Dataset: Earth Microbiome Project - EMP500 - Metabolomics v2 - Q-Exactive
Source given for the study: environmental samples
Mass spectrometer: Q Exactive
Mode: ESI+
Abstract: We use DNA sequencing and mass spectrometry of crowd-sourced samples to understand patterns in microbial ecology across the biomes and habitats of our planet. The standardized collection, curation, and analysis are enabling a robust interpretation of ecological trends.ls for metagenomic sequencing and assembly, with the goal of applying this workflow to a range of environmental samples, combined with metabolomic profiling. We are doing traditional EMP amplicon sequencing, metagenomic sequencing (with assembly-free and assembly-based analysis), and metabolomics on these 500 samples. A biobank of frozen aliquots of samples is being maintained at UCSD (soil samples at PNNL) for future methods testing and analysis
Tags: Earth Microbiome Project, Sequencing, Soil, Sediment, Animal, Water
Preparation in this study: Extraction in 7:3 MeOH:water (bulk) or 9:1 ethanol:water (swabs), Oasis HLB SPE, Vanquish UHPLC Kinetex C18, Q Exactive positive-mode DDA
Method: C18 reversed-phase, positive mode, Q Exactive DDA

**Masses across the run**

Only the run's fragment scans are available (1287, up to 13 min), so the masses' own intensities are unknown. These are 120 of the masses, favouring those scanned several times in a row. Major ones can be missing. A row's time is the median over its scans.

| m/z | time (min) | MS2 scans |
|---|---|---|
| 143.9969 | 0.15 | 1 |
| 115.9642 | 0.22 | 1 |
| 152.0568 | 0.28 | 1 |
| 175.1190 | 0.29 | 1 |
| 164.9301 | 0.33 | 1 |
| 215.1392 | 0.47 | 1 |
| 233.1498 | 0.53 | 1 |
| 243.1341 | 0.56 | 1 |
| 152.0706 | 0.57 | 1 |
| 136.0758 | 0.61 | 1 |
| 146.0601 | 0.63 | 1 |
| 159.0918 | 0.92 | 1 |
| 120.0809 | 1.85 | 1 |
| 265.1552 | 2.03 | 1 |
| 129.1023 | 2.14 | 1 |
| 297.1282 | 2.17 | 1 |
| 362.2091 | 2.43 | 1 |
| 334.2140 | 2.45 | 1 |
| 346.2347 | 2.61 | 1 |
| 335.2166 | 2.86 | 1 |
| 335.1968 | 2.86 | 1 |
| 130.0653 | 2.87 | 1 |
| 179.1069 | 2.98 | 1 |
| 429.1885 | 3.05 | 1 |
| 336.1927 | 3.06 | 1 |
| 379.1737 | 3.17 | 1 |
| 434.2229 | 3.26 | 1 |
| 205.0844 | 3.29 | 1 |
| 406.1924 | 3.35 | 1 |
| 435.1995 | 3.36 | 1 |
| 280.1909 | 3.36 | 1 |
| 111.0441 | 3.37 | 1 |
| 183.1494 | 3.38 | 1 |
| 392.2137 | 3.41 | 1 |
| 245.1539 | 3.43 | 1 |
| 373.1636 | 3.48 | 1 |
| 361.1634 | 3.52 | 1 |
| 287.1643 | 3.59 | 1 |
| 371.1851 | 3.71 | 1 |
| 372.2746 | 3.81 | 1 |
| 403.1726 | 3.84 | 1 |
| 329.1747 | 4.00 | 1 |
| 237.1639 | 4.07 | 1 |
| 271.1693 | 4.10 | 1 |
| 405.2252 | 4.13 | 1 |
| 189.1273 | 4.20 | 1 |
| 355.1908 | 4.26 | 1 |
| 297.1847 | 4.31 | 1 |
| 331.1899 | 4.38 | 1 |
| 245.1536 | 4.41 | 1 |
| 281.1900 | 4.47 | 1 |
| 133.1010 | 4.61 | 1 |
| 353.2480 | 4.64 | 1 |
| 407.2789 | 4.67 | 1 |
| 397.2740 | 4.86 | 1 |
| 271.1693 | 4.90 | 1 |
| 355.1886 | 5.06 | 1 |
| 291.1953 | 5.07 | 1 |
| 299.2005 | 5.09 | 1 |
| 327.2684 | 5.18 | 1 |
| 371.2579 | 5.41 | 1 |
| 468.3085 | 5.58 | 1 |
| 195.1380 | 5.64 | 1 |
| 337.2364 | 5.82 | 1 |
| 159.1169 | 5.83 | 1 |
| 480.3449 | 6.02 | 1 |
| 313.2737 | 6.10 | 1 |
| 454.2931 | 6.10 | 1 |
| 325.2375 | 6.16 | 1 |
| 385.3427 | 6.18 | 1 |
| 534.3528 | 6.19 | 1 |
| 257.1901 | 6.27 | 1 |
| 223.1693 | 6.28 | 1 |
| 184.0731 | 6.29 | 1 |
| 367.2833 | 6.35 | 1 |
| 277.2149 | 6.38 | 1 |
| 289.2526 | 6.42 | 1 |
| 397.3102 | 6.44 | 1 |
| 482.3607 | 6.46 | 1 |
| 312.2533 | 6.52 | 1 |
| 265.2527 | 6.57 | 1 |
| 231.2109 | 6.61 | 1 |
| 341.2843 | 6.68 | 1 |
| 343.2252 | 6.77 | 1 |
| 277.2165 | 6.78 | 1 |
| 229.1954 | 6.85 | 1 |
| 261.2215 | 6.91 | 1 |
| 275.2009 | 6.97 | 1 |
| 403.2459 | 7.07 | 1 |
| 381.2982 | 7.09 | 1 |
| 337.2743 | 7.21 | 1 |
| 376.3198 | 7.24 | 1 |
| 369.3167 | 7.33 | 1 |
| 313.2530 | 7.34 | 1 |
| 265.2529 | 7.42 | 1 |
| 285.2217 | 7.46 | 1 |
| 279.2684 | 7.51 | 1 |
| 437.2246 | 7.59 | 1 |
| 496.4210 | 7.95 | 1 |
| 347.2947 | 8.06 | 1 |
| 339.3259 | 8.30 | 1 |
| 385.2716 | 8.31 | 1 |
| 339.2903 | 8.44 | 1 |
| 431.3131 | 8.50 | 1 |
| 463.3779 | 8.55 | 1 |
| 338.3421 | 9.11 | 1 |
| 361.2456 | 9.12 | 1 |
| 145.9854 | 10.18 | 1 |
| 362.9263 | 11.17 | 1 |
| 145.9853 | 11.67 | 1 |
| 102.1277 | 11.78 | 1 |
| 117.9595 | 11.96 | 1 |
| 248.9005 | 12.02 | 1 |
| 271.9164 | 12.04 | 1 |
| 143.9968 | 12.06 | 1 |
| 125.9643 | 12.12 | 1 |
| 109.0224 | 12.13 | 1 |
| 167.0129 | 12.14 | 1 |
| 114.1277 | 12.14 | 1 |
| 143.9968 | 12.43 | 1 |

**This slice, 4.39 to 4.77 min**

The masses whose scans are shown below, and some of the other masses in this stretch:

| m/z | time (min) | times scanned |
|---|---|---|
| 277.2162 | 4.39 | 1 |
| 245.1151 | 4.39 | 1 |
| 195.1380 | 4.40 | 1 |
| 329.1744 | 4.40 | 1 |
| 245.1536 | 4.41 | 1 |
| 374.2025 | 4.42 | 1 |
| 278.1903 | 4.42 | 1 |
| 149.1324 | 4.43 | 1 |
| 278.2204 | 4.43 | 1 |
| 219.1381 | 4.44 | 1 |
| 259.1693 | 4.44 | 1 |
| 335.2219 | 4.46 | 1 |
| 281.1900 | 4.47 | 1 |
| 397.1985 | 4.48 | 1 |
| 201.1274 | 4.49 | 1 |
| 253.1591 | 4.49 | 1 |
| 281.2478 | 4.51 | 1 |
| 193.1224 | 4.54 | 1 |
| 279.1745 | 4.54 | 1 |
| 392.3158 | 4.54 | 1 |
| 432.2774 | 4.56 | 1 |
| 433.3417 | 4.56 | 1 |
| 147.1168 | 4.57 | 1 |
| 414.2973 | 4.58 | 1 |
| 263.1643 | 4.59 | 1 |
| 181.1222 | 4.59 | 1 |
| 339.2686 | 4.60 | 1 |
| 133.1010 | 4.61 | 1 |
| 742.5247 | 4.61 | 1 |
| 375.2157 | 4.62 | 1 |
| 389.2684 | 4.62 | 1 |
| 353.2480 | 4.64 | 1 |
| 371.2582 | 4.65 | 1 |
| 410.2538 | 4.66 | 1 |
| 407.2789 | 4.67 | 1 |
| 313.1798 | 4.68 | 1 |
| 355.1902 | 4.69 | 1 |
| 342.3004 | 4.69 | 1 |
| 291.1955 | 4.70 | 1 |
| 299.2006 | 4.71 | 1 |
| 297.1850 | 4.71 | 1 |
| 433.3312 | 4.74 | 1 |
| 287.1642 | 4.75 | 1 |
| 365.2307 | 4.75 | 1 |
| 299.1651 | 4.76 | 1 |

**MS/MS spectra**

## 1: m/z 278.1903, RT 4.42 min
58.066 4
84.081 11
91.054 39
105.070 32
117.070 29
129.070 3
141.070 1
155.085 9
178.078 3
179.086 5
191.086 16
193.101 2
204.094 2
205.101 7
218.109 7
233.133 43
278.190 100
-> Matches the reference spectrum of Amitriptyline. Formula C20H23N, ion [M+H]+, structure CN(C)CCC=C1c2ccccc2CCc2ccccc21.
Assigned peaks: 58.066 = C3H8N+ dimethyliminium; 84.081 = C5H10N+; 91.054 = C7H7+ benzyl/tropylium; 105.070 = C8H9+; 117.070 = C9H9+; 129.070 = C10H9+; 141.070 = C11H9+; 155.085 = C12H11+; 179.086 = C14H11+; 191.086 = C15H11+; 193.101 = C15H13+; 205.101 = C16H13+ (piece *C=C1c2ccccc2CCc2ccccc21); 218.109 = C17H14+•; 233.133 = C18H17+; 278.190 = C20H24N+ (precursor)

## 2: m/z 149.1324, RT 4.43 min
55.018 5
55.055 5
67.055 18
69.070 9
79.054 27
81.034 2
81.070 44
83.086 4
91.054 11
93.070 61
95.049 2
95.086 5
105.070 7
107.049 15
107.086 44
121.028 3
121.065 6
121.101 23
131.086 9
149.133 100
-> Composition C11H17+; not identified further. Confidence 1.00.
Assigned peaks: 55.055 = C4H7+; 67.055 = C5H7+; 69.070 = C5H9+; 79.054 = C6H7+; 81.070 = C6H9+; 83.086 = C6H11+; 91.054 = C7H7+; 93.070 = C7H9+; 95.086 = C7H11+; 105.070 = C8H9+; 107.086 = C8H11+; 149.133 = C11H17+ (precursor)

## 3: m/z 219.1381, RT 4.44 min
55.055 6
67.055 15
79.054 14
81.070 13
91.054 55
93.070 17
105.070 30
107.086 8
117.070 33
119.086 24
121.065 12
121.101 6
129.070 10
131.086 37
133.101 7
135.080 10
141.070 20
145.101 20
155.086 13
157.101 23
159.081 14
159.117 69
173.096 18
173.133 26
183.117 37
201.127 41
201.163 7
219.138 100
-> Composition C14H19O2+; not identified further. Confidence 1.00.
Assigned peaks: 55.055 = C4H7+; 67.055 = C5H7+; 79.054 = C6H7+; 81.070 = C6H9+; 91.054 = C7H7+; 93.070 = C7H9+; 105.070 = C8H9+; 107.086 = C8H11+; 117.070 = C9H9+; 119.086 = C9H11+; 121.065 = C8H9O+; 129.070 = C10H9+; 135.080 = C9H11O+; 141.070 = C11H9+; 155.086 = C12H11+; 157.101 = C12H13+; 159.081 = C11H11O+; 173.096 = C12H13O+; 173.133 = C13H17+; 183.117 = C14H15+; 201.127 = C14H17O+; 219.138 = C14H19O2+ (precursor)

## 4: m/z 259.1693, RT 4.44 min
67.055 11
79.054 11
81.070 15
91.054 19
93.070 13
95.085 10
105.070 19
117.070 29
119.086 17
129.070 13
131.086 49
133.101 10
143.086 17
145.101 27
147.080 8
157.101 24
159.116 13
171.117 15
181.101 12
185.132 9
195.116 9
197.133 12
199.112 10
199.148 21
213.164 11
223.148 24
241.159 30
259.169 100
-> Composition C17H23O2+; not identified further. Confidence 1.00.
Assigned peaks: 67.055 = C5H7+; 79.054 = C6H7+; 81.070 = C6H9+; 91.054 = C7H7+; 93.070 = C7H9+; 95.085 = C7H11+; 105.070 = C8H9+; 117.070 = C9H9+; 119.086 = C9H11+; 129.070 = C10H9+; 143.086 = C11H11+; 147.080 = C10H11O+; 157.101 = C12H13+; 171.117 = C13H15+; 181.101 = C14H13+; 185.132 = C14H17+; 195.116 = C15H15+; 197.133 = C15H17+; 199.112 = C14H15O+; 199.148 = C15H19+; 213.164 = C16H21+; 223.148 = C17H19+; 241.159 = C17H21O+; 259.169 = C17H23O2+ (precursor)

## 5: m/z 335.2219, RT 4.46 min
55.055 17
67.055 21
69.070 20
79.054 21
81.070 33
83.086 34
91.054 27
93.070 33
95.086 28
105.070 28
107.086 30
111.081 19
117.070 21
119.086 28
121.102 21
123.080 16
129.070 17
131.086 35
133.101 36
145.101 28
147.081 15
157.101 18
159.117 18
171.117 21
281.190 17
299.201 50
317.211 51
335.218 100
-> Ion C20H31O4+; neutral C20H30O4, RDBE 6; structure open.
Assigned peaks: 55.055 = C4H7+; 67.055 = C5H7+; 69.070 = C5H9+; 79.054 = C6H7+; 81.070 = C6H9+; 83.086 = C6H11+; 91.054 = C7H7+; 93.070 = C7H9+; 95.086 = C7H11+; 105.070 = C8H9+; 107.086 = C8H11+; 111.081 = C7H11O+; 117.070 = C9H9+; 119.086 = C9H11+; 123.080 = C8H11O+; 129.070 = C10H9+; 147.081 = C10H11O+; 157.101 = C12H13+; 171.117 = C13H15+; 281.190 = C20H25O+; 299.201 = C20H27O2+; 317.211 = C20H29O3+; 335.218 = C20H31O4+ (precursor)

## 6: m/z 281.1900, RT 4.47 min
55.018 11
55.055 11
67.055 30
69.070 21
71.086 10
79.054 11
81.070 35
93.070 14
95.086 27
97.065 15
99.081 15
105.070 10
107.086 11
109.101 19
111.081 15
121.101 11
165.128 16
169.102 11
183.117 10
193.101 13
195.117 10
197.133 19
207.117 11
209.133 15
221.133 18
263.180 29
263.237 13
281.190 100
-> Composition C20H25O+; not identified further. Confidence 0.99.
Assigned peaks: 55.018 = C3H3O+; 55.055 = C4H7+; 67.055 = C5H7+; 69.070 = C5H9+; 71.086 = C5H11+; 79.054 = C6H7+; 81.070 = C6H9+; 93.070 = C7H9+; 95.086 = C7H11+; 97.065 = C6H9O+; 99.081 = C6H11O+; 105.070 = C8H9+; 107.086 = C8H11+; 109.101 = C8H13+; 111.081 = C7H11O+; 165.128 = C11H17O+; 169.102 = C13H13+; 183.117 = C14H15+; 193.101 = C15H13+; 195.117 = C15H15+; 197.133 = C15H17+; 207.117 = C16H15+; 209.133 = C16H17+; 221.133 = C17H17+; 263.180 = C20H23+; 281.190 = C20H25O+ (precursor)

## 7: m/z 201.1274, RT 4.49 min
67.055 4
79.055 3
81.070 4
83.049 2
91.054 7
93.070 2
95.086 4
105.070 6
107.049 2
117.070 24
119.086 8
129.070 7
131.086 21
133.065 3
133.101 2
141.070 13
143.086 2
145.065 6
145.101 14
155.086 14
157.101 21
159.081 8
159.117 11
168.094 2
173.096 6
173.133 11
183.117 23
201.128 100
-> Composition C14H17O+; not identified further. Confidence 1.00.
Assigned peaks: 67.055 = C5H7+; 79.055 = C6H7+; 81.070 = C6H9+; 83.049 = C5H7O+; 91.054 = C7H7+; 93.070 = C7H9+; 95.086 = C7H11+; 105.070 = C8H9+; 107.049 = C7H7O+; 117.070 = C9H9+; 119.086 = C9H11+; 129.070 = C10H9+; 133.065 = C9H9O+; 141.070 = C11H9+; 143.086 = C11H11+; 145.065 = C10H9O+; 155.086 = C12H11+; 157.101 = C12H13+; 159.081 = C11H11O+; 173.096 = C12H13O+; 173.133 = C13H17+; 183.117 = C14H15+; 201.128 = C14H17O+ (precursor)

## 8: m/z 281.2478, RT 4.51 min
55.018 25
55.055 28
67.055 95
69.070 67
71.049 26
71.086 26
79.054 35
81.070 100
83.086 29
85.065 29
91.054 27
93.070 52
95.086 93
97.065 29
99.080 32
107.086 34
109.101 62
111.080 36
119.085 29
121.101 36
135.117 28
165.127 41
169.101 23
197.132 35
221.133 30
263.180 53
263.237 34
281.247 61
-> Tentative: FA 18:2 (C18H32O2, [M+H]+). Ambiguous: Chaulmoogric Acid fits too.
Assigned peaks: 55.055 = C4H7+; 67.055 = C5H7+; 69.070 = C5H9+; 71.049 = C4H7O+; 71.086 = C5H11+; 79.054 = C6H7+; 81.070 = C6H9+; 83.086 = C6H11+; 85.065 = C5H9O+; 91.054 = C7H7+; 93.070 = C7H9+; 95.086 = C7H11+; 97.065 = C6H9O+; 99.080 = C6H11O+; 107.086 = C8H11+; 109.101 = C8H13+; 111.080 = C7H11O+; 119.085 = C9H11+; 281.247 = C18H33O2+ (precursor)

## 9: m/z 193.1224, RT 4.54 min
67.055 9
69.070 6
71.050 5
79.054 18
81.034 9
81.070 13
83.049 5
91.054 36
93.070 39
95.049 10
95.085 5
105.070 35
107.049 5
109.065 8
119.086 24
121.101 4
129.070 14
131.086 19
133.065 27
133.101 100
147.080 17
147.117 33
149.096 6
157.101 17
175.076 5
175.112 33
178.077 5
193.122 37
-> Composition C12H17O2+; not identified further. Confidence 1.00.
Assigned peaks: 67.055 = C5H7+; 69.070 = C5H9+; 71.050 = C4H7O+; 79.054 = C6H7+; 81.034 = C5H5O+; 81.070 = C6H9+; 83.049 = C5H7O+; 91.054 = C7H7+; 93.070 = C7H9+; 95.049 = C6H7O+; 95.085 = C7H11+; 105.070 = C8H9+; 107.049 = C7H7O+; 109.065 = C7H9O+; 119.086 = C9H11+; 129.070 = C10H9+; 133.065 = C9H9O+; 147.080 = C10H11O+; 149.096 = C10H13O+; 157.101 = C12H13+; 175.112 = C12H15O+; 193.122 = C12H17O2+ (precursor)

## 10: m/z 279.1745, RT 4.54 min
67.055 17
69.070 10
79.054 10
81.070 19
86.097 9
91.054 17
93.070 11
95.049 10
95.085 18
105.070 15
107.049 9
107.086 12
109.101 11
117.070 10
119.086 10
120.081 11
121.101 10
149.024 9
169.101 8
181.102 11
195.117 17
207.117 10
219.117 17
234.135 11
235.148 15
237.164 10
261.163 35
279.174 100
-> Precursor ion composition C20H23O+; no structure assigned.
Assigned peaks: 67.055 = C5H7+; 69.070 = C5H9+; 79.054 = C6H7+; 81.070 = C6H9+; 91.054 = C7H7+; 93.070 = C7H9+; 95.049 = C6H7O+; 95.085 = C7H11+; 105.070 = C8H9+; 107.049 = C7H7O+; 107.086 = C8H11+; 109.101 = C8H13+; 117.070 = C9H9+; 119.086 = C9H11+; 169.101 = C13H13+; 181.102 = C14H13+; 195.117 = C15H15+; 207.117 = C16H15+; 219.117 = C17H15+; 235.148 = C18H19+; 237.164 = C18H21+; 261.163 = C20H21+; 279.174 = C20H23O+ (precursor)

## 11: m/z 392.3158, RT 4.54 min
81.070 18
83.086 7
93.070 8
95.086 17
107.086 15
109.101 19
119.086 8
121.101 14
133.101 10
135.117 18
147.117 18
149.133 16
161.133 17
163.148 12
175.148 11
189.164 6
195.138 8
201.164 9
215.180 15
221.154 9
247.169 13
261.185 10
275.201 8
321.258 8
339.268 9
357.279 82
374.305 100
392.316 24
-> Composition C24H42NO3+; not identified further. Confidence 1.00. Class: Steroids and steroid derivatives.
Assigned peaks: 81.070 = C6H9+; 83.086 = C6H11+; 93.070 = C7H9+; 95.086 = C7H11+; 107.086 = C8H11+; 109.101 = C8H13+; 119.086 = C9H11+; 149.133 = C11H17+; 161.133 = C12H17+; 163.148 = C12H19+; 175.148 = C13H19+; 189.164 = C14H21+; 195.138 = C12H19O2+; 201.164 = C15H21+; 215.180 = C16H23+; 221.154 = C14H21O2+; 247.169 = C16H23O2+; 261.185 = C17H25O2+; 275.201 = C18H27O2+; 321.258 = C24H33+; 339.268 = C24H35O+; 357.279 = C24H37O2+; 374.305 = C24H40NO2+; 392.316 = C24H42NO3+ (precursor)

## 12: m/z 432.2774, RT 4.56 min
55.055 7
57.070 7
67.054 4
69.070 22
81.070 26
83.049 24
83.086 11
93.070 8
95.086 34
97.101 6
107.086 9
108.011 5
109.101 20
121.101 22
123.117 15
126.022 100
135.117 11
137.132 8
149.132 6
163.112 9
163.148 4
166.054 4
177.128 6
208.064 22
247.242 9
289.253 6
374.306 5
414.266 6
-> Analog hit: FA 18:2 amide of taurine | [M+H]+ | delta +44.0262 | +C2H4O. Ion C22H42NO5S+, neutral C22H41NO5S. The link is tentative.
Assigned peaks: 55.055 = C4H7+; 57.070 = C4H9+; 67.054 = C5H7+; 69.070 = C5H9+; 81.070 = C6H9+; 83.086 = C6H11+; 93.070 = C7H9+; 95.086 = C7H11+; 97.101 = C7H13+; 107.086 = C8H11+; 108.011 = C2H6NO2S+; 109.101 = C8H13+; 123.117 = C9H15+; 126.022 = C2H8NO3S+; 137.132 = C10H17+; 149.132 = C11H17+; 163.112 = C11H15O+; 163.148 = C12H19+; 177.128 = C12H17O+; 289.253 = C20H33O+

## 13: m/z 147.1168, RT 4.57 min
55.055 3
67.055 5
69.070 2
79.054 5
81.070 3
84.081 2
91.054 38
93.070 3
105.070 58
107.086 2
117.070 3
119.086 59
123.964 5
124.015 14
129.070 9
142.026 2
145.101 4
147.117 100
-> Composition C11H15+; not identified further. Confidence 1.00.
Assigned peaks: 55.055 = C4H7+; 67.055 = C5H7+; 69.070 = C5H9+; 79.054 = C6H7+; 81.070 = C6H9+; 91.054 = C7H7+; 93.070 = C7H9+; 105.070 = C8H9+; 117.070 = C9H9+; 119.086 = C9H11+

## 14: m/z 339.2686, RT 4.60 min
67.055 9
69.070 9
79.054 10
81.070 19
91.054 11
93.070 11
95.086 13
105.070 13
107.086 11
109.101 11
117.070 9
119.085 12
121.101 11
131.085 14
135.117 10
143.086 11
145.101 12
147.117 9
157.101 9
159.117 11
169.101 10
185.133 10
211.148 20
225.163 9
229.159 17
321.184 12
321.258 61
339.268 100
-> Ion formula probably C24H35O+. Confidence 0.77.
Assigned peaks: 67.055 = C5H7+; 69.070 = C5H9+; 79.054 = C6H7+; 81.070 = C6H9+; 91.054 = C7H7+; 93.070 = C7H9+; 95.086 = C7H11+; 105.070 = C8H9+; 107.086 = C8H11+; 109.101 = C8H13+; 117.070 = C9H9+; 119.085 = C9H11+; 143.086 = C11H11+; 157.101 = C12H13+; 169.101 = C13H13+; 185.133 = C14H17+; 211.148 = C16H19+; 225.163 = C17H21+; 229.159 = C16H21O+; 321.258 = C24H33+; 339.268 = C24H35O+ (precursor)

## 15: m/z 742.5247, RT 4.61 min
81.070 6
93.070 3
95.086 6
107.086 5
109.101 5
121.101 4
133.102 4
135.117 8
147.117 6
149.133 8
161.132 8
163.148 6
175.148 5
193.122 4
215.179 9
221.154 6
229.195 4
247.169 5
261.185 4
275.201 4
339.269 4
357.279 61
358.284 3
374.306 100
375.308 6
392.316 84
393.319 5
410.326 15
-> Ranked ion formulas (unconfirmed): C44H72NO8+, score 0.69. The first would be C44H71NO8 as [M+H]+. Under C44H72NO8+: assigned ions: 410.326 C24H44NO4+, 392.316 C24H42NO3+, 374.306 C24H40NO2+, 357.279 C24H37O2+, 275.201 C18H27O2+, 261.185 C17H25O2+, 247.169 C16H23O2+, 221.154 C14H21O2+, 215.179 C16H23+, 175.148 C13H19+, 163.148 C12H19+, 161.132 C12H17+, 149.133 C11H17+, 109.101 C8H13+, 107.086 C8H11+, 95.086 C7H11+, 81.070 C6H9+. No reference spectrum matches.

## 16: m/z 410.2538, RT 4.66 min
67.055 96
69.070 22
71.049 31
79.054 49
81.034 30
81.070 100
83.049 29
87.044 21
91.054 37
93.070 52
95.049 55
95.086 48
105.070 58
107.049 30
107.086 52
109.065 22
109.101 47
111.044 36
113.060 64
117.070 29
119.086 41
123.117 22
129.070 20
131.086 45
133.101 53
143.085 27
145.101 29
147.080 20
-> Composition C22H36NO6+; not identified further. Confidence 0.98.
Possible structures for C22H32O6 [M+NH4]+ (probability): CCC=CCC=CCC=CC=CC1CC(C(CC=CCCC(=O)O)OO)OO1: 0.14; 11-Hydroperoxy-H4-neuroprostane, CCC=CCC=CCC=CCC(C=CC1C2CC(OO2)C1CCC(=O)O)OO: 0.10; none of these: 0.76
Assigned peaks: 67.055 = C5H7+; 69.070 = C5H9+; 71.049 = C4H7O+; 79.054 = C6H7+; 81.034 = C5H5O+; 81.070 = C6H9+; 83.049 = C5H7O+; 87.044 = C4H7O2+; 91.054 = C7H7+; 93.070 = C7H9+; 95.049 = C6H7O+; 95.086 = C7H11+; 105.070 = C8H9+; 107.049 = C7H7O+; 107.086 = C8H11+; 109.065 = C7H9O+; 109.101 = C8H13+; 111.044 = C6H7O2+; 113.060 = C6H9O2+; 117.070 = C9H9+; 119.086 = C9H11+; 123.117 = C9H15+; 129.070 = C10H9+; 143.085 = C11H11+; 147.080 = C10H11O+

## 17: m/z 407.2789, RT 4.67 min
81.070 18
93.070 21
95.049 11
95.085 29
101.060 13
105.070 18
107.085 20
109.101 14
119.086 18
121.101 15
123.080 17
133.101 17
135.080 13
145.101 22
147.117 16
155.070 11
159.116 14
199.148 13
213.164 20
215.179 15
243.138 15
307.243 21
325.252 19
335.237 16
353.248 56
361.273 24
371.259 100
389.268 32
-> C24H39O5+; most likely C24H38O5 as [M+H]+. No structure assigned. Confidence 0.84.
Assigned peaks: 81.070 = C6H9+; 93.070 = C7H9+; 95.049 = C6H7O+; 95.085 = C7H11+; 101.060 = C5H9O2+; 105.070 = C8H9+; 107.085 = C8H11+; 109.101 = C8H13+; 119.086 = C9H11+; 123.080 = C8H11O+; 135.080 = C9H11O+; 155.070 = C8H11O3+; 199.148 = C15H19+; 213.164 = C16H21+; 215.179 = C16H23+; 307.243 = C23H31+; 325.252 = C23H33O+; 335.237 = C24H31O+; 353.248 = C24H33O2+; 361.273 = C23H37O3+; 371.259 = C24H35O3+; 389.268 = C24H37O4+

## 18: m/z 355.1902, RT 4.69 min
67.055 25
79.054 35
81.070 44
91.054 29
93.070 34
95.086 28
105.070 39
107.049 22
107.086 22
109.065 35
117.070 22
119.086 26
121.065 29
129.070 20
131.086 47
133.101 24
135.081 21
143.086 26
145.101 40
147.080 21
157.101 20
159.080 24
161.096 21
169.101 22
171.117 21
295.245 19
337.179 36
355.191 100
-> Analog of Canrenoic acid (CC12CCC(=O)C=C1C=CC1C2CCC2(C)C1CCC2(O)CCC(=O)O); mass difference -4.0313, -H4. Formula C22H26O4, [M+H]+. The formula is firmer than the structure.
Assigned peaks: 67.055 = C5H7+; 79.054 = C6H7+; 81.070 = C6H9+; 91.054 = C7H7+; 93.070 = C7H9+; 95.086 = C7H11+; 105.070 = C8H9+; 107.049 = C7H7O+; 107.086 = C8H11+; 109.065 = C7H9O+; 117.070 = C9H9+; 119.086 = C9H11+; 121.065 = C8H9O+; 129.070 = C10H9+; 135.081 = C9H11O+; 143.086 = C11H11+; 147.080 = C10H11O+; 157.101 = C12H13+; 159.080 = C11H11O+; 161.096 = C11H13O+; 169.101 = C13H13+; 171.117 = C13H15+; 355.191 = C22H27O4+ (precursor)

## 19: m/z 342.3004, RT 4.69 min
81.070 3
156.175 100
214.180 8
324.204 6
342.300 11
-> Ion formula probably C20H40NO3+. Confidence 0.70.
Assigned peaks: 156.175 = C10H22N+; 214.180 = C12H24NO2+; 342.300 = C20H40NO3+ (precursor)

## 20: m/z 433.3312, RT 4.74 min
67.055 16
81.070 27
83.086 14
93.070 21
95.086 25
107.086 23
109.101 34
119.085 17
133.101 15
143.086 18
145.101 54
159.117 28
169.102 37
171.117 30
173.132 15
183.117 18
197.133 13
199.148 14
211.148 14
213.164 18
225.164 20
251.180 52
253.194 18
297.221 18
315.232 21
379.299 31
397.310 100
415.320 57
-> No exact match. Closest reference: 2alpha,3beta,12alpha,21,24(R),25-Hexahydroxylanost-8-ene, CC(C)(O)C(O)CCC(CO)C1CCC2(C)C3=C(CC(O)C12C)C1(C)CC(O)C(O)C(C)(C)C1CC3 ([M+H-H2O]+ 491.3731), shifted by -58.0419 (-C3H6O). Ion formula C27H45O4+. The link is tentative.
Assigned peaks: 67.055 = C5H7+; 81.070 = C6H9+; 83.086 = C6H11+; 93.070 = C7H9+; 95.086 = C7H11+; 107.086 = C8H11+; 109.101 = C8H13+; 119.085 = C9H11+; 169.102 = C13H13+; 171.117 = C13H15+; 173.132 = C13H17+; 183.117 = C14H15+; 199.148 = C15H19+; 213.164 = C16H21+; 379.299 = C27H39O+; 397.310 = C27H41O2+; 415.320 = C27H43O3+

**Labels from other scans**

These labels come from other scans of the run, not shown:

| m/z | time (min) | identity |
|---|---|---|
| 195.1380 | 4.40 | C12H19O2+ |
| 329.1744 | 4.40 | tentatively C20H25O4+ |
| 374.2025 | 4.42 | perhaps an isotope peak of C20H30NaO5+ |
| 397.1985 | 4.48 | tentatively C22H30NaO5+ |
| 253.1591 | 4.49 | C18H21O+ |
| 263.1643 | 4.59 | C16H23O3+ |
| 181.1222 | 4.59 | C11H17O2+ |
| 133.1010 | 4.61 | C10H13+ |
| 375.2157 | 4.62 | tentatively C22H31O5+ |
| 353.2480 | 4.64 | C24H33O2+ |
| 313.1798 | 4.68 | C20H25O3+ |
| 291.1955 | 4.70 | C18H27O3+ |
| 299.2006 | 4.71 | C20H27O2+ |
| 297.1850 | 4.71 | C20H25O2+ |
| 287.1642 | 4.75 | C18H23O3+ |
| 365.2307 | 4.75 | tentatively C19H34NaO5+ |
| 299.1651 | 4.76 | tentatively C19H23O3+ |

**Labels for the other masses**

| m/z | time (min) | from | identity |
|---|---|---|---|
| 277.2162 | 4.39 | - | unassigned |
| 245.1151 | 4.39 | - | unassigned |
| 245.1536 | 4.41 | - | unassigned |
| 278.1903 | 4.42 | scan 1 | putatively Amitriptyline, C20H23N [M+H]+ |
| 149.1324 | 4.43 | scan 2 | C11H17+ |
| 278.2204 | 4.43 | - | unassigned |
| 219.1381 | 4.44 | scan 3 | C14H19O2+ |
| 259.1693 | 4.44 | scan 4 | C17H23O2+ |
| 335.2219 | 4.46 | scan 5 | C20H31O4+ |
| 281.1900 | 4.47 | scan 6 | C20H25O+ |
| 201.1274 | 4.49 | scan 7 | C14H17O+ |
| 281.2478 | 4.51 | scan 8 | tentatively FA 18:2 or an isomer, C18H32O2 [M+H]+ |
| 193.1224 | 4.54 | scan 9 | C12H17O2+ |
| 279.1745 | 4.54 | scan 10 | C20H23O+ |
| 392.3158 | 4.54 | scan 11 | C24H42NO3+ |
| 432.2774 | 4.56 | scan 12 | probably C22H41NO5S [M+H]+ |
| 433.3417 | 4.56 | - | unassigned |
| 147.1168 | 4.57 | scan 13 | C11H15+ |
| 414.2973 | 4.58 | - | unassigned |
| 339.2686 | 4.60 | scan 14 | tentatively C24H35O+ |
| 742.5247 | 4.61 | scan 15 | unassigned |
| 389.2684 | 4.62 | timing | probably [M+H-H2O]+ of the molecule that gives 407.2789 (C24H38O5) |
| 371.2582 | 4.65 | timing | probably [M+H-2H2O]+ of the molecule that gives 407.2789 (C24H38O5) |
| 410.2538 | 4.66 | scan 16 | C22H36NO6+ |
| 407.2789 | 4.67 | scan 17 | probably C24H38O5 [M+H]+ |
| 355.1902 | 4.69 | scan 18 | probably C22H26O4 [M+H]+ |
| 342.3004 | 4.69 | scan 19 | tentatively C20H40NO3+ |
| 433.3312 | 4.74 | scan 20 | C27H45O4+ |

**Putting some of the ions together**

- At 4.67 min, 3 masses probably come from one molecule, C24H38O5: 407.2789 [M+H]+, 389.2684 [M+H-H2O]+ and 371.2582 [M+H-2H2O]+.